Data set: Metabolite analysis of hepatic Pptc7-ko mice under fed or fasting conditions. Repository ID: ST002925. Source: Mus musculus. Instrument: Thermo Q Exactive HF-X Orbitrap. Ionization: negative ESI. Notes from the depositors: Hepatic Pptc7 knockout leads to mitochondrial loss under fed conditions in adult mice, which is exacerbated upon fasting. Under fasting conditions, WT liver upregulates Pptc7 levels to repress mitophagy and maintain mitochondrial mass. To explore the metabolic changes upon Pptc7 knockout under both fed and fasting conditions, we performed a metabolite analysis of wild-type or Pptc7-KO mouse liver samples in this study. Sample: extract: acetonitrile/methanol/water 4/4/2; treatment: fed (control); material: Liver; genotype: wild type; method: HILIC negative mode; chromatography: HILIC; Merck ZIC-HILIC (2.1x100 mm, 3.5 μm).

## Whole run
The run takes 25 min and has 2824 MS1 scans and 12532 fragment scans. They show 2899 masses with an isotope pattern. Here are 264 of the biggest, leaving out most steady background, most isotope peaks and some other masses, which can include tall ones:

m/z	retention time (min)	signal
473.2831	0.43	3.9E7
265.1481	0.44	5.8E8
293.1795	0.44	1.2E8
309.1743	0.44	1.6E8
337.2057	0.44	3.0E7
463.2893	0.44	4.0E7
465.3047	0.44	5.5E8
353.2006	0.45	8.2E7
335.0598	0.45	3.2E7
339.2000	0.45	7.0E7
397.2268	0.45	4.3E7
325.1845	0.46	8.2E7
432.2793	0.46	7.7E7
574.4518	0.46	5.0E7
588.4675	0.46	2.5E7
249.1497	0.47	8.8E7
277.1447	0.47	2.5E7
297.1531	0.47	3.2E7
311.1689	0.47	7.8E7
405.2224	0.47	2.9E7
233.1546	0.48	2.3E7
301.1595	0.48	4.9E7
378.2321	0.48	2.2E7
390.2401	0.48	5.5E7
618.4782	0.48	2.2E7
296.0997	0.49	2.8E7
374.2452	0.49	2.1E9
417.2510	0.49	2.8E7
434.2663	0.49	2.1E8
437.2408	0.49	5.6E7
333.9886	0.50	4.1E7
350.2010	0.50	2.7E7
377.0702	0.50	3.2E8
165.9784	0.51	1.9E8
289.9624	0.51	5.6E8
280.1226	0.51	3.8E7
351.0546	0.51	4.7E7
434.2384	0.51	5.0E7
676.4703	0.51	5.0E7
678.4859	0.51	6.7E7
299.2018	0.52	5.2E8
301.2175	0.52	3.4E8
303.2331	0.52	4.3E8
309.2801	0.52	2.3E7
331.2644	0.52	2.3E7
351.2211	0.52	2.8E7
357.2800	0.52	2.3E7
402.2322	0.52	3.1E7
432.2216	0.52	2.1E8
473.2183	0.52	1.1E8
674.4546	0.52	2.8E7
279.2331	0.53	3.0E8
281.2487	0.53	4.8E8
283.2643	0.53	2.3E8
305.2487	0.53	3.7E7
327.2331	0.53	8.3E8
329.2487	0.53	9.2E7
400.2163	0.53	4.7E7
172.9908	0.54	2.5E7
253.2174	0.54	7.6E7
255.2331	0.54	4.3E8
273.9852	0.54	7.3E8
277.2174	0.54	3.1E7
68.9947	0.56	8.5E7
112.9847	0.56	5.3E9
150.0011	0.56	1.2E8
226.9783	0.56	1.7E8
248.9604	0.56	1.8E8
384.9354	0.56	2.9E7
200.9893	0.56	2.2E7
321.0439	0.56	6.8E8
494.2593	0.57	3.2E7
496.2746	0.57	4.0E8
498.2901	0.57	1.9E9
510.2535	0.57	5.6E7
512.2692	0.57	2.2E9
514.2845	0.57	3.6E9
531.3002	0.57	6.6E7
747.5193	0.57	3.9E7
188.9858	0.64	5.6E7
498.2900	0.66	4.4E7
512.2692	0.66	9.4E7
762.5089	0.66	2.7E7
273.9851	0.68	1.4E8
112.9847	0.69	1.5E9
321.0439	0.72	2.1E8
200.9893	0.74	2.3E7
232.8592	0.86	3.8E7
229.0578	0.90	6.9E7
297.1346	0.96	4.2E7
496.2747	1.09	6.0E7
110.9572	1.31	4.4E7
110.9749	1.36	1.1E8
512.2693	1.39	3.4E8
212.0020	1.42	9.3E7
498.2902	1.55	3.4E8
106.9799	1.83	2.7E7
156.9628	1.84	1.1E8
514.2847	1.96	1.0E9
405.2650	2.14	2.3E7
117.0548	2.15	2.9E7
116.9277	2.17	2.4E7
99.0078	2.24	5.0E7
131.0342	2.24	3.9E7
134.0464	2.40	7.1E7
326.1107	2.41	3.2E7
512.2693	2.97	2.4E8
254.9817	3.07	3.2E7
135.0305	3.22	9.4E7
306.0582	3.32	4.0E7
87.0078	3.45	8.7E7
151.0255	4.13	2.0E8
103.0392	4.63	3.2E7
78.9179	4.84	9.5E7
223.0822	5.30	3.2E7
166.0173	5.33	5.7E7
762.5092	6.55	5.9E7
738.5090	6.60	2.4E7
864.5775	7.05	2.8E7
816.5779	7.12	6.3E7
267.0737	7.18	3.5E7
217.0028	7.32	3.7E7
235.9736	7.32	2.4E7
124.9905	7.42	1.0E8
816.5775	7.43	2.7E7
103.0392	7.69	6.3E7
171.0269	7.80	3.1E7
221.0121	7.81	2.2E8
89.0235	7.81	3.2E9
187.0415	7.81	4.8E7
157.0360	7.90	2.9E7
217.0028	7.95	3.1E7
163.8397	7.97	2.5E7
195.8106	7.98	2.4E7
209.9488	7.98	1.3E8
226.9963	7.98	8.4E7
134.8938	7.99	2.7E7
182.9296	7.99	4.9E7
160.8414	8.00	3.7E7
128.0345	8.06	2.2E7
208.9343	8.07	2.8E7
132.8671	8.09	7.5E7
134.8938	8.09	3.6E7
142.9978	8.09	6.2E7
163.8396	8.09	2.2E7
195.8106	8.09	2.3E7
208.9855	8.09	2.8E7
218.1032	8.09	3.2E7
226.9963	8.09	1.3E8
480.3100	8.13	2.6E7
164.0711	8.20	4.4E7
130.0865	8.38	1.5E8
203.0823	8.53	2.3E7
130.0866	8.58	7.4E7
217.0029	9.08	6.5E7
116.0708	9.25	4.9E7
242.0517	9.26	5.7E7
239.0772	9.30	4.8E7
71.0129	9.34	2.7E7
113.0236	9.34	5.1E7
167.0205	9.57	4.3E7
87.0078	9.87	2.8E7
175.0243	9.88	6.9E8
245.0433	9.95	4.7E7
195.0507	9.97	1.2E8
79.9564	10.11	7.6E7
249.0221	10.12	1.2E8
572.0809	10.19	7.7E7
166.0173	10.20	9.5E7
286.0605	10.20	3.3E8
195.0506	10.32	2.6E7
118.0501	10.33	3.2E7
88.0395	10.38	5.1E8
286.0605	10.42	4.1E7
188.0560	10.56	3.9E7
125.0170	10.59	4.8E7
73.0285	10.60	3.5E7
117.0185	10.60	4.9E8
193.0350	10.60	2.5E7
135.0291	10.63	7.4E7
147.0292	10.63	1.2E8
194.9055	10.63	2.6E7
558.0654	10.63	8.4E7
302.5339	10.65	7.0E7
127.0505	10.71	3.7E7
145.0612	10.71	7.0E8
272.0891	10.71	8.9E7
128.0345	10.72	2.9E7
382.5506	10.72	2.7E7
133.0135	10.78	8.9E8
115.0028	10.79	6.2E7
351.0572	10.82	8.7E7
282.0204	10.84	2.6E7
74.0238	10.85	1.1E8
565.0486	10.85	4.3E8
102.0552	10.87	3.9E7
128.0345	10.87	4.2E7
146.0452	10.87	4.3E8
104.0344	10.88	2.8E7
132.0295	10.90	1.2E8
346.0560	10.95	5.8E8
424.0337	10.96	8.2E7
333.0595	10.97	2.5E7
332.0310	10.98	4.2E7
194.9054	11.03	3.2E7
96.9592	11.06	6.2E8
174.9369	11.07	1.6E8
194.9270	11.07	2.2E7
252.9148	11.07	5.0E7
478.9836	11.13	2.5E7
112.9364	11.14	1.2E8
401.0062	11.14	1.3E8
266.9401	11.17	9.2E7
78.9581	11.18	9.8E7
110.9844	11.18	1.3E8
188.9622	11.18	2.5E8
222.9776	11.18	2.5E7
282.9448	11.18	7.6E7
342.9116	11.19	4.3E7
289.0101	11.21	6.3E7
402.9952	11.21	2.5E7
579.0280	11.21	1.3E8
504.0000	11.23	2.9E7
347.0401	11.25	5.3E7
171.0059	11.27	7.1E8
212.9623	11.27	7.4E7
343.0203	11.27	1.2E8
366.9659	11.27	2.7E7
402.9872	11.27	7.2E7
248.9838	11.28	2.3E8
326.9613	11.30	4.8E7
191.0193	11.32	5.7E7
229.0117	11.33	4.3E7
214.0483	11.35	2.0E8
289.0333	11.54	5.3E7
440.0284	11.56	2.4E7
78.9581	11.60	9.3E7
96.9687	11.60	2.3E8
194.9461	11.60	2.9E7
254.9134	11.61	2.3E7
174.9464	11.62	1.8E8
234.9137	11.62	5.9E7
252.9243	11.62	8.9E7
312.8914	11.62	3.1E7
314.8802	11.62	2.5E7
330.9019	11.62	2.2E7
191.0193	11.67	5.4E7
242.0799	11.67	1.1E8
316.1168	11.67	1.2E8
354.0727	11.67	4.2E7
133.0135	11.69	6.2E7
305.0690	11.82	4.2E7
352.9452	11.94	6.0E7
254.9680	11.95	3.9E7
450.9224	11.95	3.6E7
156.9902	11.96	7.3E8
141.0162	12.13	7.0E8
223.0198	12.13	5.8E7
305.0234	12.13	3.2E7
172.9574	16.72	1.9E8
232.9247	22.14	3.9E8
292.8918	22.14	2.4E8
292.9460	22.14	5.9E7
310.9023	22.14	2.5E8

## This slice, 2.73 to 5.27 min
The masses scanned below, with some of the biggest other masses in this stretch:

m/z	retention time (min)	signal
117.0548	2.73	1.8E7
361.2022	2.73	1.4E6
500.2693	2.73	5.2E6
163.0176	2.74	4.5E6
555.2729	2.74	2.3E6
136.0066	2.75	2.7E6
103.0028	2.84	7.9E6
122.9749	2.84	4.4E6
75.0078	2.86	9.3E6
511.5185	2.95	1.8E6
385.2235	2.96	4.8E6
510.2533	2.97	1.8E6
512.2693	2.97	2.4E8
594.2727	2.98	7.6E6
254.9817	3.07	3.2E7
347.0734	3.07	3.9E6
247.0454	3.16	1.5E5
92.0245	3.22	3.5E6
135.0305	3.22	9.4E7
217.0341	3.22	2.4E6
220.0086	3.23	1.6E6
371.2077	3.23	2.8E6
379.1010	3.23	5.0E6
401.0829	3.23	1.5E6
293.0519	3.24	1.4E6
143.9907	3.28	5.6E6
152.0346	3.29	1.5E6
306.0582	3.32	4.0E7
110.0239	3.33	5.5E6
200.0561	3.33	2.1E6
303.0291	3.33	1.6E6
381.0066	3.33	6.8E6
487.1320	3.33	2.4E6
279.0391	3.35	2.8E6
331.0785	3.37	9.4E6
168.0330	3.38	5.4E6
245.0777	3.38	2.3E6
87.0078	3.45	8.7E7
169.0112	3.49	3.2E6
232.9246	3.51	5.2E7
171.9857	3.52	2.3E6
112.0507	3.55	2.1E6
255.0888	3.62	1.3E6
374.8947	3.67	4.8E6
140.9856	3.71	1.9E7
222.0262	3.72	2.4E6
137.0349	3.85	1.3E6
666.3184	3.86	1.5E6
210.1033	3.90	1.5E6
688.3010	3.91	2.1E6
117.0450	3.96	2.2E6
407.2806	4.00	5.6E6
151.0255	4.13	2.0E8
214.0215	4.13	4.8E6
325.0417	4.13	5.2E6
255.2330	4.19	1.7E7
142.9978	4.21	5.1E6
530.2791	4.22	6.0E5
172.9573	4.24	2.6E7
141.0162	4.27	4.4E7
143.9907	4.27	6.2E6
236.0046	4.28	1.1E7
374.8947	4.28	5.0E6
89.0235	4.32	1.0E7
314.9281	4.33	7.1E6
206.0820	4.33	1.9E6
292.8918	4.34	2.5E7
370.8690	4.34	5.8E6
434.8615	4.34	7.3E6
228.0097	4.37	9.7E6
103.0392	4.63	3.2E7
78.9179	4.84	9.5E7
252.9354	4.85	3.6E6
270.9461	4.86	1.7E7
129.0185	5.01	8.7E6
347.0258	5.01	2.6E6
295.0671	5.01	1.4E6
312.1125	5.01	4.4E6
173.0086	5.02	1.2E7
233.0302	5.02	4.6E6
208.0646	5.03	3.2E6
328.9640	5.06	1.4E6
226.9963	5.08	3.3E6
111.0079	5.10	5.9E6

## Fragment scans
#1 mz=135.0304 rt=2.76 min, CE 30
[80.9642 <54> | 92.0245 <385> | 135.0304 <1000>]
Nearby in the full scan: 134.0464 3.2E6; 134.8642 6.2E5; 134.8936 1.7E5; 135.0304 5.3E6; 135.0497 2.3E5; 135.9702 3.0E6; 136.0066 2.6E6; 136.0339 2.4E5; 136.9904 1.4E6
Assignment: Ion formula C5H3N4O-; adduct and structure open. Estimated probability 0.92.
Peak formulas, by exact mass: 135.0304 precursor | 92.0245 C4H2N3- (loss of HNCO)

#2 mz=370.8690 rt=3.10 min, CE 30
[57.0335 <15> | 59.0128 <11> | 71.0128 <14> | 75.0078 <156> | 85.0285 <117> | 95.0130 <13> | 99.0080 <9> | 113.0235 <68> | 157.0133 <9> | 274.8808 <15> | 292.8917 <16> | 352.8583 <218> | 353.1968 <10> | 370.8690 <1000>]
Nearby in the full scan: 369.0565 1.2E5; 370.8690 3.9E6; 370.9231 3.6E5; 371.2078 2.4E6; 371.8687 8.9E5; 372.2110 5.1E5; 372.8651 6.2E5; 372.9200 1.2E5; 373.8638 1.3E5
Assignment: Tentative formulas, best first: C5H6BrCl2N2O8- 0.82. Under C5H6BrCl2N2O8-: peaks explained: 352.8583 C5H4BrCl2N2O7-, 113.0235 C5H5O3-, 99.0080 C4H3O3-, 95.0130 C5H3O2-, 85.0285 C4H5O2-, 75.0078 C2H3O3-, 71.0128 C3H3O2-, 59.0128 C2H3O2-, 57.0335 C3H5O-.

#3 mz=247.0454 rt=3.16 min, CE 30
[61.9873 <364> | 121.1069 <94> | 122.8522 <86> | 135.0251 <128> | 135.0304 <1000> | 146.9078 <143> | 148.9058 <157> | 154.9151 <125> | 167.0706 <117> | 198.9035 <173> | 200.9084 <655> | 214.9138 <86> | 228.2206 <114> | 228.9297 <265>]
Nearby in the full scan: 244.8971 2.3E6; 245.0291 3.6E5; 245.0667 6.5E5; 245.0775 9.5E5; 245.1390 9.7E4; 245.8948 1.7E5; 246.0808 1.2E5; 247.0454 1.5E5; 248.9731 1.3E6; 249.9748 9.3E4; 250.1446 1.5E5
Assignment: Reads as inorganic or metal-containing ion. Estimated probability 0.65.

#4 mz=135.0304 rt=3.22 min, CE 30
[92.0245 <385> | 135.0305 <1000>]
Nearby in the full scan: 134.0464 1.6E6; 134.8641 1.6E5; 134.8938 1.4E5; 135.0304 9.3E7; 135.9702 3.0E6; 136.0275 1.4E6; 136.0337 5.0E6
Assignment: Ion formula probably C4H7O5-. This ion alone may not settle the call.

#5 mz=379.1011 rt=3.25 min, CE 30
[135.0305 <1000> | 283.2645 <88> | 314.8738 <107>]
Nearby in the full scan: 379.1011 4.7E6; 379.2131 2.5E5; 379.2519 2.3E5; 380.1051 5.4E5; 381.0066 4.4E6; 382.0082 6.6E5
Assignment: Not annotated.

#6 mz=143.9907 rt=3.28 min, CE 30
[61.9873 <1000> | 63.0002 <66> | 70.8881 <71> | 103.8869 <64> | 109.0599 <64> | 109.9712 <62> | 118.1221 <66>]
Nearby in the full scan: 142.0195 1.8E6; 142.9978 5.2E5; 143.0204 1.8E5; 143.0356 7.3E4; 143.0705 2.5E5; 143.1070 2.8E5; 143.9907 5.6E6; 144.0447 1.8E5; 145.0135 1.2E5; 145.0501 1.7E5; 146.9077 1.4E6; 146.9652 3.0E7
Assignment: Reads as inorganic or metal-containing ion. Estimated probability 0.65.

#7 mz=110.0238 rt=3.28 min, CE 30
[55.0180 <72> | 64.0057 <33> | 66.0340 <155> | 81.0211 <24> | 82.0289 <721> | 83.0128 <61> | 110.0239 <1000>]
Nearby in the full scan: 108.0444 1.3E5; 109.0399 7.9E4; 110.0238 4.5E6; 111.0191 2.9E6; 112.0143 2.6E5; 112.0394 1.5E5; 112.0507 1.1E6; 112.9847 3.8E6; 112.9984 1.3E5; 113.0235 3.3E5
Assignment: Neutral losses: CO to 82.0289, CO2 to 66.0340.

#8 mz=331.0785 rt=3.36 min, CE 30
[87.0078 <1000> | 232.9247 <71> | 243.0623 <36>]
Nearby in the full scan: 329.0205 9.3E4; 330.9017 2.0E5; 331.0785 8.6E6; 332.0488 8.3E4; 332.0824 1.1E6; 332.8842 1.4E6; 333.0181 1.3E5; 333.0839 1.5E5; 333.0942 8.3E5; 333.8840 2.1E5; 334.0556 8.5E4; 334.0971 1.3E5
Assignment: Ion formula probably C12H15N2O9-. Estimated probability 0.67.
Peak formulas, by exact mass: 87.0078 C3H3O3-

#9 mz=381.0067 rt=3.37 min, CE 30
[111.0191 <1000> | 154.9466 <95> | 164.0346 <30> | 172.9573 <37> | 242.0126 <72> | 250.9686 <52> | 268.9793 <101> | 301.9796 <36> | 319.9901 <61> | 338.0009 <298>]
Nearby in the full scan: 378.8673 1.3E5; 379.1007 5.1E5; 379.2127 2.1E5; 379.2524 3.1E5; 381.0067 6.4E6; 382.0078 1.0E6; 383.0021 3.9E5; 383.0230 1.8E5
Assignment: Tentative formulas, best first: C11H13N2O9S2- 0.67. Top candidate: [M-H]- of C11H14N2O9S2. Under C11H13N2O9S2-: fragment formulas: 338.0009 C10H12NO8S2-, 319.9901 C10H10NO7S2-, 268.9793 C7H9O7S2-, 250.9686 C7H7O6S2-, 242.0126 C9H8NO5S-, 154.9466 C2H3O4S2-, 111.0191 C4H3N2O2-.

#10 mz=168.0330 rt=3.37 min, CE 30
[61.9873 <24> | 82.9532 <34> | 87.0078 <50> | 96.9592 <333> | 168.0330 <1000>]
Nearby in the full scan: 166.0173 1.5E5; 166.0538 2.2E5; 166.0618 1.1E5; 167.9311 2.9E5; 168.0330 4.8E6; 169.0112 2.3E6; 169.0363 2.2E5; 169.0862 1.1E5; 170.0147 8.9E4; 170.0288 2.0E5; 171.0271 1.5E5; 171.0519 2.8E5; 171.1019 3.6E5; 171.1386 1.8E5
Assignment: Reads as inorganic or metal-containing ion. Estimated probability 0.80.

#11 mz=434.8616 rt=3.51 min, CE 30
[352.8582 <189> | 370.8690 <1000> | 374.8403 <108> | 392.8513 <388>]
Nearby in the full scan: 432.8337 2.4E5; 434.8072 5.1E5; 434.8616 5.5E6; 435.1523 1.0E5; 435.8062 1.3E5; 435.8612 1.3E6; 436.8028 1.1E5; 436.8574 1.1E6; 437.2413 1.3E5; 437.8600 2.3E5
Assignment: Reads as inorganic or metal-containing ion. Estimated probability 0.80.

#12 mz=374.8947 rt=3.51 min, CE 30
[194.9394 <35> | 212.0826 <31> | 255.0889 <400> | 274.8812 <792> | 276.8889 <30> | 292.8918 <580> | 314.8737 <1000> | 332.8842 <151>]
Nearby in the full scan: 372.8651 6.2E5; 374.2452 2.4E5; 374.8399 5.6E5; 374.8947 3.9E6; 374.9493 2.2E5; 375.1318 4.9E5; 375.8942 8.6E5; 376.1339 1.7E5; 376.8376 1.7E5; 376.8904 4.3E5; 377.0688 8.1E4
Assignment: Reads as inorganic or metal-containing ion. Estimated probability 0.80.

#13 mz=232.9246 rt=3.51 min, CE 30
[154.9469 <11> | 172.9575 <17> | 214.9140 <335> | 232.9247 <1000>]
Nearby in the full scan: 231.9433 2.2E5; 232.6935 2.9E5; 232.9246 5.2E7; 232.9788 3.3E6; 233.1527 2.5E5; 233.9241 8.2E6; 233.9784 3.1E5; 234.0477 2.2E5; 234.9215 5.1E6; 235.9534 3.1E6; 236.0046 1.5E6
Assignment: Reads as inorganic or metal-containing ion. Estimated probability 0.80.

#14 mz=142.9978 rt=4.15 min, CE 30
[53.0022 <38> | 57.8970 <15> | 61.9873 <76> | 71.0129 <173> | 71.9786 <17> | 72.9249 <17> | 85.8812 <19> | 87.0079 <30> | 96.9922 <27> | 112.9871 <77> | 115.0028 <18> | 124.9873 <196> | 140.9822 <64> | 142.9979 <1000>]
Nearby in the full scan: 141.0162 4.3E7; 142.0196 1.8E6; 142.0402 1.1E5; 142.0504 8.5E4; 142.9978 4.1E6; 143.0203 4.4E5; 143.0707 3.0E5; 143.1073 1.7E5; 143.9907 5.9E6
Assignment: Ion formula C5H3O5-; adduct and structure open. Estimated probability 1.00.
Peak formulas, by exact mass: 142.9979 precursor | 115.0028 C4H3O4- (loss of CO) | 112.9871 C4HO4- (loss of CH2O) | 96.9922 C4HO3- (loss of CH2O2) | 87.0079 C3H3O3- (loss of C2O2) | 71.0129 C3H3O2- (loss of C2O3) | 53.0022 C3HO- (loss of C2H2O4)

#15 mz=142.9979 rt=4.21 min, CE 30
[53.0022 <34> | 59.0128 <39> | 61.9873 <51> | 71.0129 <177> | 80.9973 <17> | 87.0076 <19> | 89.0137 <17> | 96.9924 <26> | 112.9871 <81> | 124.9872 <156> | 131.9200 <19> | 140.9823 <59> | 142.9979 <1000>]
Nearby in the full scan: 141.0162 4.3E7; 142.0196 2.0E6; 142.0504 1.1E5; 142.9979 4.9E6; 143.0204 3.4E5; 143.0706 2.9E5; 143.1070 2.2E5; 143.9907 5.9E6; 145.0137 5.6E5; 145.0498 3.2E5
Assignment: Ion formula C5H3O5-; adduct and structure open. Estimated probability 1.00.
Peak formulas, by exact mass: 142.9979 precursor | 112.9871 C4HO4- (loss of CH2O) | 96.9924 C4HO3- (loss of CH2O2) | 87.0076 C3H3O3- (loss of C2O2) | 80.9973 C4HO2- (loss of CH2O3) | 71.0129 C3H3O2- (loss of C2O3) | 59.0128 C2H3O2- (loss of C3O3) | 53.0022 C3HO- (loss of C2H2O4)

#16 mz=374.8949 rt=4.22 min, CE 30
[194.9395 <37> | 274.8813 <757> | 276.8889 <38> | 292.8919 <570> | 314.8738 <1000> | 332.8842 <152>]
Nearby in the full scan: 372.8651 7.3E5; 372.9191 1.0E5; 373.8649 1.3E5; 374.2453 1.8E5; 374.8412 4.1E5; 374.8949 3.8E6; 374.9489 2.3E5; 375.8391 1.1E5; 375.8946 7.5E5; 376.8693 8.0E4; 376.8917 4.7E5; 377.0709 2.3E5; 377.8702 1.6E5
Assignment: Reads as inorganic or metal-containing ion. Estimated probability 0.80.

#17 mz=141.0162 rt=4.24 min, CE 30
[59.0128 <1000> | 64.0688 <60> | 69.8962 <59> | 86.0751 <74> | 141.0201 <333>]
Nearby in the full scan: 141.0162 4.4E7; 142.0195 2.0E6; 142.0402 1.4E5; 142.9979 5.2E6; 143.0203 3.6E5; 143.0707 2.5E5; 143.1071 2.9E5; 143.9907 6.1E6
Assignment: Ion formula probably C4H6NaO4-. This ion alone may not settle the call. Estimated probability 0.57.
Peak formulas, by exact mass: 59.0128 C2H3O2- (loss of C2H3NaO2)

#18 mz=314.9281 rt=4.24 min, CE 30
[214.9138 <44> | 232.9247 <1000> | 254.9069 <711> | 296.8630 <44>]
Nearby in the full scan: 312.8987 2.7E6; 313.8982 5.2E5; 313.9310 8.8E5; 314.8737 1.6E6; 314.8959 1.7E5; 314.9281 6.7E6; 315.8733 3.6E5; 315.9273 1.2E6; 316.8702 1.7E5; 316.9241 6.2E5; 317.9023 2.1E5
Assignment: Reads as inorganic or metal-containing ion. Estimated probability 0.80.

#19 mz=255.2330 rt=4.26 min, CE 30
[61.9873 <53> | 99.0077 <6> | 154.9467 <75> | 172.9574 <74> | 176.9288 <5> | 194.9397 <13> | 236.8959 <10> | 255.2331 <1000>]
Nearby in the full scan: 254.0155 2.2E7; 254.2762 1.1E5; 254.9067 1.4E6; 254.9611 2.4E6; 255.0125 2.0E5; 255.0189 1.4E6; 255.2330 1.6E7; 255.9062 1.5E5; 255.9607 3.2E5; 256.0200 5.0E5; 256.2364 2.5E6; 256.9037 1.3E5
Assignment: Ion formula C16H31O2-; adduct and structure open. A better scan would help confirm this.

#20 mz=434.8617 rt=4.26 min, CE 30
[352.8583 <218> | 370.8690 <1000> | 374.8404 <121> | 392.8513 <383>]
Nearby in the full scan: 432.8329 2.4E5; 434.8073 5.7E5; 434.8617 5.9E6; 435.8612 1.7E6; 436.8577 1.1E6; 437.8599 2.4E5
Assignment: Reads as inorganic or metal-containing ion. Estimated probability 0.80.

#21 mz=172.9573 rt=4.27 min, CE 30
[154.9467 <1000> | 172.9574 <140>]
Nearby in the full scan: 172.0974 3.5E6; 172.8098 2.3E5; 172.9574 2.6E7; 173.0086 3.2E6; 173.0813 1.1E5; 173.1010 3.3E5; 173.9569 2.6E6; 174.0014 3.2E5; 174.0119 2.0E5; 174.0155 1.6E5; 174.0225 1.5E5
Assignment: Reads as inorganic or metal-containing ion. Estimated probability 0.80.

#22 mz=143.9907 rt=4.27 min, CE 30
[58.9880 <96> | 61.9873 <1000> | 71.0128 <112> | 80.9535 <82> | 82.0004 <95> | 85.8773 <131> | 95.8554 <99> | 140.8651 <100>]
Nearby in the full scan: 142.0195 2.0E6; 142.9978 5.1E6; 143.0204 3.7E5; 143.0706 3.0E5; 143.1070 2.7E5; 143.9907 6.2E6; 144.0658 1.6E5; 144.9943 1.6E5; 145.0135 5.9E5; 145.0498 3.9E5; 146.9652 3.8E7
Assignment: Reads as inorganic or metal-containing ion. Estimated probability 0.65.

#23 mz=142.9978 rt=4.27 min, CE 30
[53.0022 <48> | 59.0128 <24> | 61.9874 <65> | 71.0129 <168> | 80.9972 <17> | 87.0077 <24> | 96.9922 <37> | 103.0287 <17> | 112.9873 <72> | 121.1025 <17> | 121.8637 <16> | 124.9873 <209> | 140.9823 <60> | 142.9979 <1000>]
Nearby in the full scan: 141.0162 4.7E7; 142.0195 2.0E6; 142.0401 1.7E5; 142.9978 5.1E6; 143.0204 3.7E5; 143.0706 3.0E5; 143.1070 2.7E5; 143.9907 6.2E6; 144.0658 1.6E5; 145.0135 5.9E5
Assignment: Ion formula C5H3O5-; adduct and structure open. Estimated probability 1.00.
Peak formulas, by exact mass: 142.9979 precursor | 112.9873 C4HO4- (loss of CH2O) | 96.9922 C4HO3- (loss of CH2O2) | 87.0077 C3H3O3- (loss of C2O2) | 80.9972 C4HO2- (loss of CH2O3) | 71.0129 C3H3O2- (loss of C2O3) | 59.0128 C2H3O2- (loss of C3O3) | 53.0022 C3HO- (loss of C2H2O4)

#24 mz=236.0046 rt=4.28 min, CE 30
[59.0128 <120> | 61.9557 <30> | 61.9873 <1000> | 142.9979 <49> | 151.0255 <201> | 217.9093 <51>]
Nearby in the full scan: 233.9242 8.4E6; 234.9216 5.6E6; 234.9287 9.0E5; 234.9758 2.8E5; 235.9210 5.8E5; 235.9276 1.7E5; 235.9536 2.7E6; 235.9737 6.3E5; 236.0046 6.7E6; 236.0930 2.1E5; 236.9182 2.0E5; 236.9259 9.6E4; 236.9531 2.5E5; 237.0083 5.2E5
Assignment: Tentative formulas, best first: C6H6NO9- 0.78; C7H10NO4S2- 0.13. Under C6H6NO9-: peaks explained: 142.9979 C5H3O5-, 59.0128 C2H3O2-.

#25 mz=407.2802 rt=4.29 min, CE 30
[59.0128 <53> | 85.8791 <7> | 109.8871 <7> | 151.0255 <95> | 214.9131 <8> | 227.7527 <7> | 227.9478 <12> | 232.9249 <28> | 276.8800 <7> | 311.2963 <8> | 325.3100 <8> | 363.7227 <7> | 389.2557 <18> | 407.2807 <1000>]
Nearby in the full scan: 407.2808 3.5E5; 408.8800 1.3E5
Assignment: Ion formula probably C24H39O5-.

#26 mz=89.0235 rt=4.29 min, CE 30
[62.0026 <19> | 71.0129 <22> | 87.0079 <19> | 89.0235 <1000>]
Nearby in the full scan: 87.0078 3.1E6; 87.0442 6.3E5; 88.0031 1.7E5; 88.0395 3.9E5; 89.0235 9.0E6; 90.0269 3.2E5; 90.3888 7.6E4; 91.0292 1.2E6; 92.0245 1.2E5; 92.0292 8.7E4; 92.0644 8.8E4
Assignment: Ion C3H5O3-, likely [M-H]- of C3H6O3; structure open.

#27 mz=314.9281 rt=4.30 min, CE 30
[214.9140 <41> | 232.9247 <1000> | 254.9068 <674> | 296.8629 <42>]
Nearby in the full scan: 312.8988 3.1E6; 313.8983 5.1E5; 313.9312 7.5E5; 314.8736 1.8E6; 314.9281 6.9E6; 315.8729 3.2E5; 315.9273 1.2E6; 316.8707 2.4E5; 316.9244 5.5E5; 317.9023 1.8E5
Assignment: Reads as inorganic or metal-containing ion. Estimated probability 0.80.

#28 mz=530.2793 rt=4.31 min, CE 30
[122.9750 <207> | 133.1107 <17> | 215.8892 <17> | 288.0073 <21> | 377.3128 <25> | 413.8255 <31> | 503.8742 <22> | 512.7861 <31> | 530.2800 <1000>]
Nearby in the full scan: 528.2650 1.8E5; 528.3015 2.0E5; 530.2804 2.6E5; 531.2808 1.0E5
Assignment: Tentative formulas, best first: C26H44NO8S- 0.32.

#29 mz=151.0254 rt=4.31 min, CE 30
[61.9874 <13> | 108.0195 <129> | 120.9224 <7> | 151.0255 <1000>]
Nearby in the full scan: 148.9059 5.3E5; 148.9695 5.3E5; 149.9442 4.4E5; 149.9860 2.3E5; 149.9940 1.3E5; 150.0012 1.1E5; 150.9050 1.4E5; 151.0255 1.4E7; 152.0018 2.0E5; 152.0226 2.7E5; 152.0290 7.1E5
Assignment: Ion formula C5H3N4O2-; adduct and structure open. Estimated probability 0.92.
Peak formulas, by exact mass: 151.0255 precursor | 108.0195 C4H2N3O- (loss of HNCO)

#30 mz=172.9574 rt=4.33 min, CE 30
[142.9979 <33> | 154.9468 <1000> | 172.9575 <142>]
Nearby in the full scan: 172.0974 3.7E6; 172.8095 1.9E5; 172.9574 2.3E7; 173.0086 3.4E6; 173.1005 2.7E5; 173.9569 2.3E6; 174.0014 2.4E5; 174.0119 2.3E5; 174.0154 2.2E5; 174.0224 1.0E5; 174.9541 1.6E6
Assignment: Reads as inorganic or metal-containing ion. Estimated probability 0.80.

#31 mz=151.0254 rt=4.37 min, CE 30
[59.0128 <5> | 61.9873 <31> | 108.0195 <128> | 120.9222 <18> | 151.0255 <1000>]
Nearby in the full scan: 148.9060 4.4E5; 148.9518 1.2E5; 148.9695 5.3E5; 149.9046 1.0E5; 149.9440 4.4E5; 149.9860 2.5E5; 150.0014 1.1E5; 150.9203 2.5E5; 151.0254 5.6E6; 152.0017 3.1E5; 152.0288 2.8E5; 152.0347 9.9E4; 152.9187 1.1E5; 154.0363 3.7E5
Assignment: Ion formula C5H3N4O2-; adduct and structure open. Estimated probability 0.92.
Peak formulas, by exact mass: 151.0255 precursor | 108.0195 C4H2N3O- (loss of HNCO)

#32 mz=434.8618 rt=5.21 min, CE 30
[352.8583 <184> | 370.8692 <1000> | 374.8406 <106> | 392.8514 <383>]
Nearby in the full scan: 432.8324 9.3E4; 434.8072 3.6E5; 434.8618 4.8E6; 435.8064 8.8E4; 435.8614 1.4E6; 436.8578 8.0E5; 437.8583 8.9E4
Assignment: Reads as inorganic or metal-containing ion. Estimated probability 0.80.

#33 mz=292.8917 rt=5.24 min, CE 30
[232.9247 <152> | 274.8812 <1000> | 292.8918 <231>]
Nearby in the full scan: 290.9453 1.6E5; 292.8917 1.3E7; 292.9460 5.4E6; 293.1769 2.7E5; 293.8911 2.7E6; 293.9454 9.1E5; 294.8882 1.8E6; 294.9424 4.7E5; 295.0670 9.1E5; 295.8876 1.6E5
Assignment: Reads as inorganic or metal-containing ion. A better scan would help confirm this. Estimated probability 0.78.

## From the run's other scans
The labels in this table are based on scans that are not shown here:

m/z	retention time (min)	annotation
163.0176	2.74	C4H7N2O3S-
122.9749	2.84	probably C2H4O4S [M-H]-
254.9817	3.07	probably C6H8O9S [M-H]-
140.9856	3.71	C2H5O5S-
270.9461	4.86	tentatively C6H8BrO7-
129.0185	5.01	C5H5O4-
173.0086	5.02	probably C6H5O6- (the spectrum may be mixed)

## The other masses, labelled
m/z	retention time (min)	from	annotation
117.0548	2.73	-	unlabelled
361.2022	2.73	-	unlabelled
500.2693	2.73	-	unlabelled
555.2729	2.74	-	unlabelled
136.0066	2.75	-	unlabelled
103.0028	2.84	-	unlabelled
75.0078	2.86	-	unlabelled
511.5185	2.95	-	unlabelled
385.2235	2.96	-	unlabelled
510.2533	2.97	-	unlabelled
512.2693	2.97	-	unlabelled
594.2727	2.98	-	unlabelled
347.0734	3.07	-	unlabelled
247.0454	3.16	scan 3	probably an inorganic or metal-containing ion
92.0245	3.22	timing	probably an in-source fragment of the molecule that gives 135.0305 (C5H3N4O-)
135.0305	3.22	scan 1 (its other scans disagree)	C5H3N4O-
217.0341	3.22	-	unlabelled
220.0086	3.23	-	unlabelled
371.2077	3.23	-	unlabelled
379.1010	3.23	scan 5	unlabelled
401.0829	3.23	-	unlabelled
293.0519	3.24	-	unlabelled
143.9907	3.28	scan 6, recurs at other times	probably an inorganic or metal-containing ion (perhaps background, or a peak's tail)
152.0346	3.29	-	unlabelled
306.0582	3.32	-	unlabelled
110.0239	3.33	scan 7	unlabelled
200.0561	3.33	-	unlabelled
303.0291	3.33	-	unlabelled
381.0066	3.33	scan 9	unlabelled
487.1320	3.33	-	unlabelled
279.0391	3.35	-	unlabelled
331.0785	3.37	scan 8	tentatively C12H15N2O9-
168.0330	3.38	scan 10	probably an inorganic or metal-containing ion
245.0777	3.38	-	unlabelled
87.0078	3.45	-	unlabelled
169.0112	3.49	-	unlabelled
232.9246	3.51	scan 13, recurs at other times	probably an inorganic or metal-containing ion (perhaps background, or a peak's tail)
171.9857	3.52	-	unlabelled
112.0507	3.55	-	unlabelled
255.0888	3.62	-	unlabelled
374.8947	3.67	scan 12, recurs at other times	probably an inorganic or metal-containing ion (perhaps background, or a peak's tail)
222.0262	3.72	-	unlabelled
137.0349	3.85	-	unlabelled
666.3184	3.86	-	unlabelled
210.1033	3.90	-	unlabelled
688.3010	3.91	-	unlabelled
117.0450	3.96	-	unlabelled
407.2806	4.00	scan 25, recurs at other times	tentatively C24H39O5- (perhaps background, or a peak's tail)
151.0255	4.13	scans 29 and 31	C5H3N4O2-
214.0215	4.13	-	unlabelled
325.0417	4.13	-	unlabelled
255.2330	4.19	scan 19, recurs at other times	probably C16H31O2- (perhaps background, or a peak's tail)
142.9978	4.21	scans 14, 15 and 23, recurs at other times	C5H3O5- (perhaps background, or a peak's tail)
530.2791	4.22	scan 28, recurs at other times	unlabelled (perhaps background, or a peak's tail)
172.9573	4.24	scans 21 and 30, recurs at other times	probably an inorganic or metal-containing ion (perhaps background, or a peak's tail)
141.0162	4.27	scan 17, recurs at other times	tentatively C4H6NaO4- (perhaps background, or a peak's tail)
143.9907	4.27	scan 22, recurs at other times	probably an inorganic or metal-containing ion (perhaps background, or a peak's tail)
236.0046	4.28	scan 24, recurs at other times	unlabelled (perhaps background, or a peak's tail)
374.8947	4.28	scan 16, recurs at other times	probably an inorganic or metal-containing ion (perhaps background, or a peak's tail)
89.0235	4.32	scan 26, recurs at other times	probably C3H6O3 [M-H]- (perhaps background, or a peak's tail)
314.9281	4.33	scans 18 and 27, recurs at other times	probably an inorganic or metal-containing ion (perhaps background, or a peak's tail)
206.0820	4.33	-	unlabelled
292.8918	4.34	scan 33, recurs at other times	probably an inorganic or metal-containing ion (perhaps background, or a peak's tail)
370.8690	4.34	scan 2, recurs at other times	unlabelled (perhaps background, or a peak's tail)
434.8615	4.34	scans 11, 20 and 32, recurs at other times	probably an inorganic or metal-containing ion (perhaps background, or a peak's tail)
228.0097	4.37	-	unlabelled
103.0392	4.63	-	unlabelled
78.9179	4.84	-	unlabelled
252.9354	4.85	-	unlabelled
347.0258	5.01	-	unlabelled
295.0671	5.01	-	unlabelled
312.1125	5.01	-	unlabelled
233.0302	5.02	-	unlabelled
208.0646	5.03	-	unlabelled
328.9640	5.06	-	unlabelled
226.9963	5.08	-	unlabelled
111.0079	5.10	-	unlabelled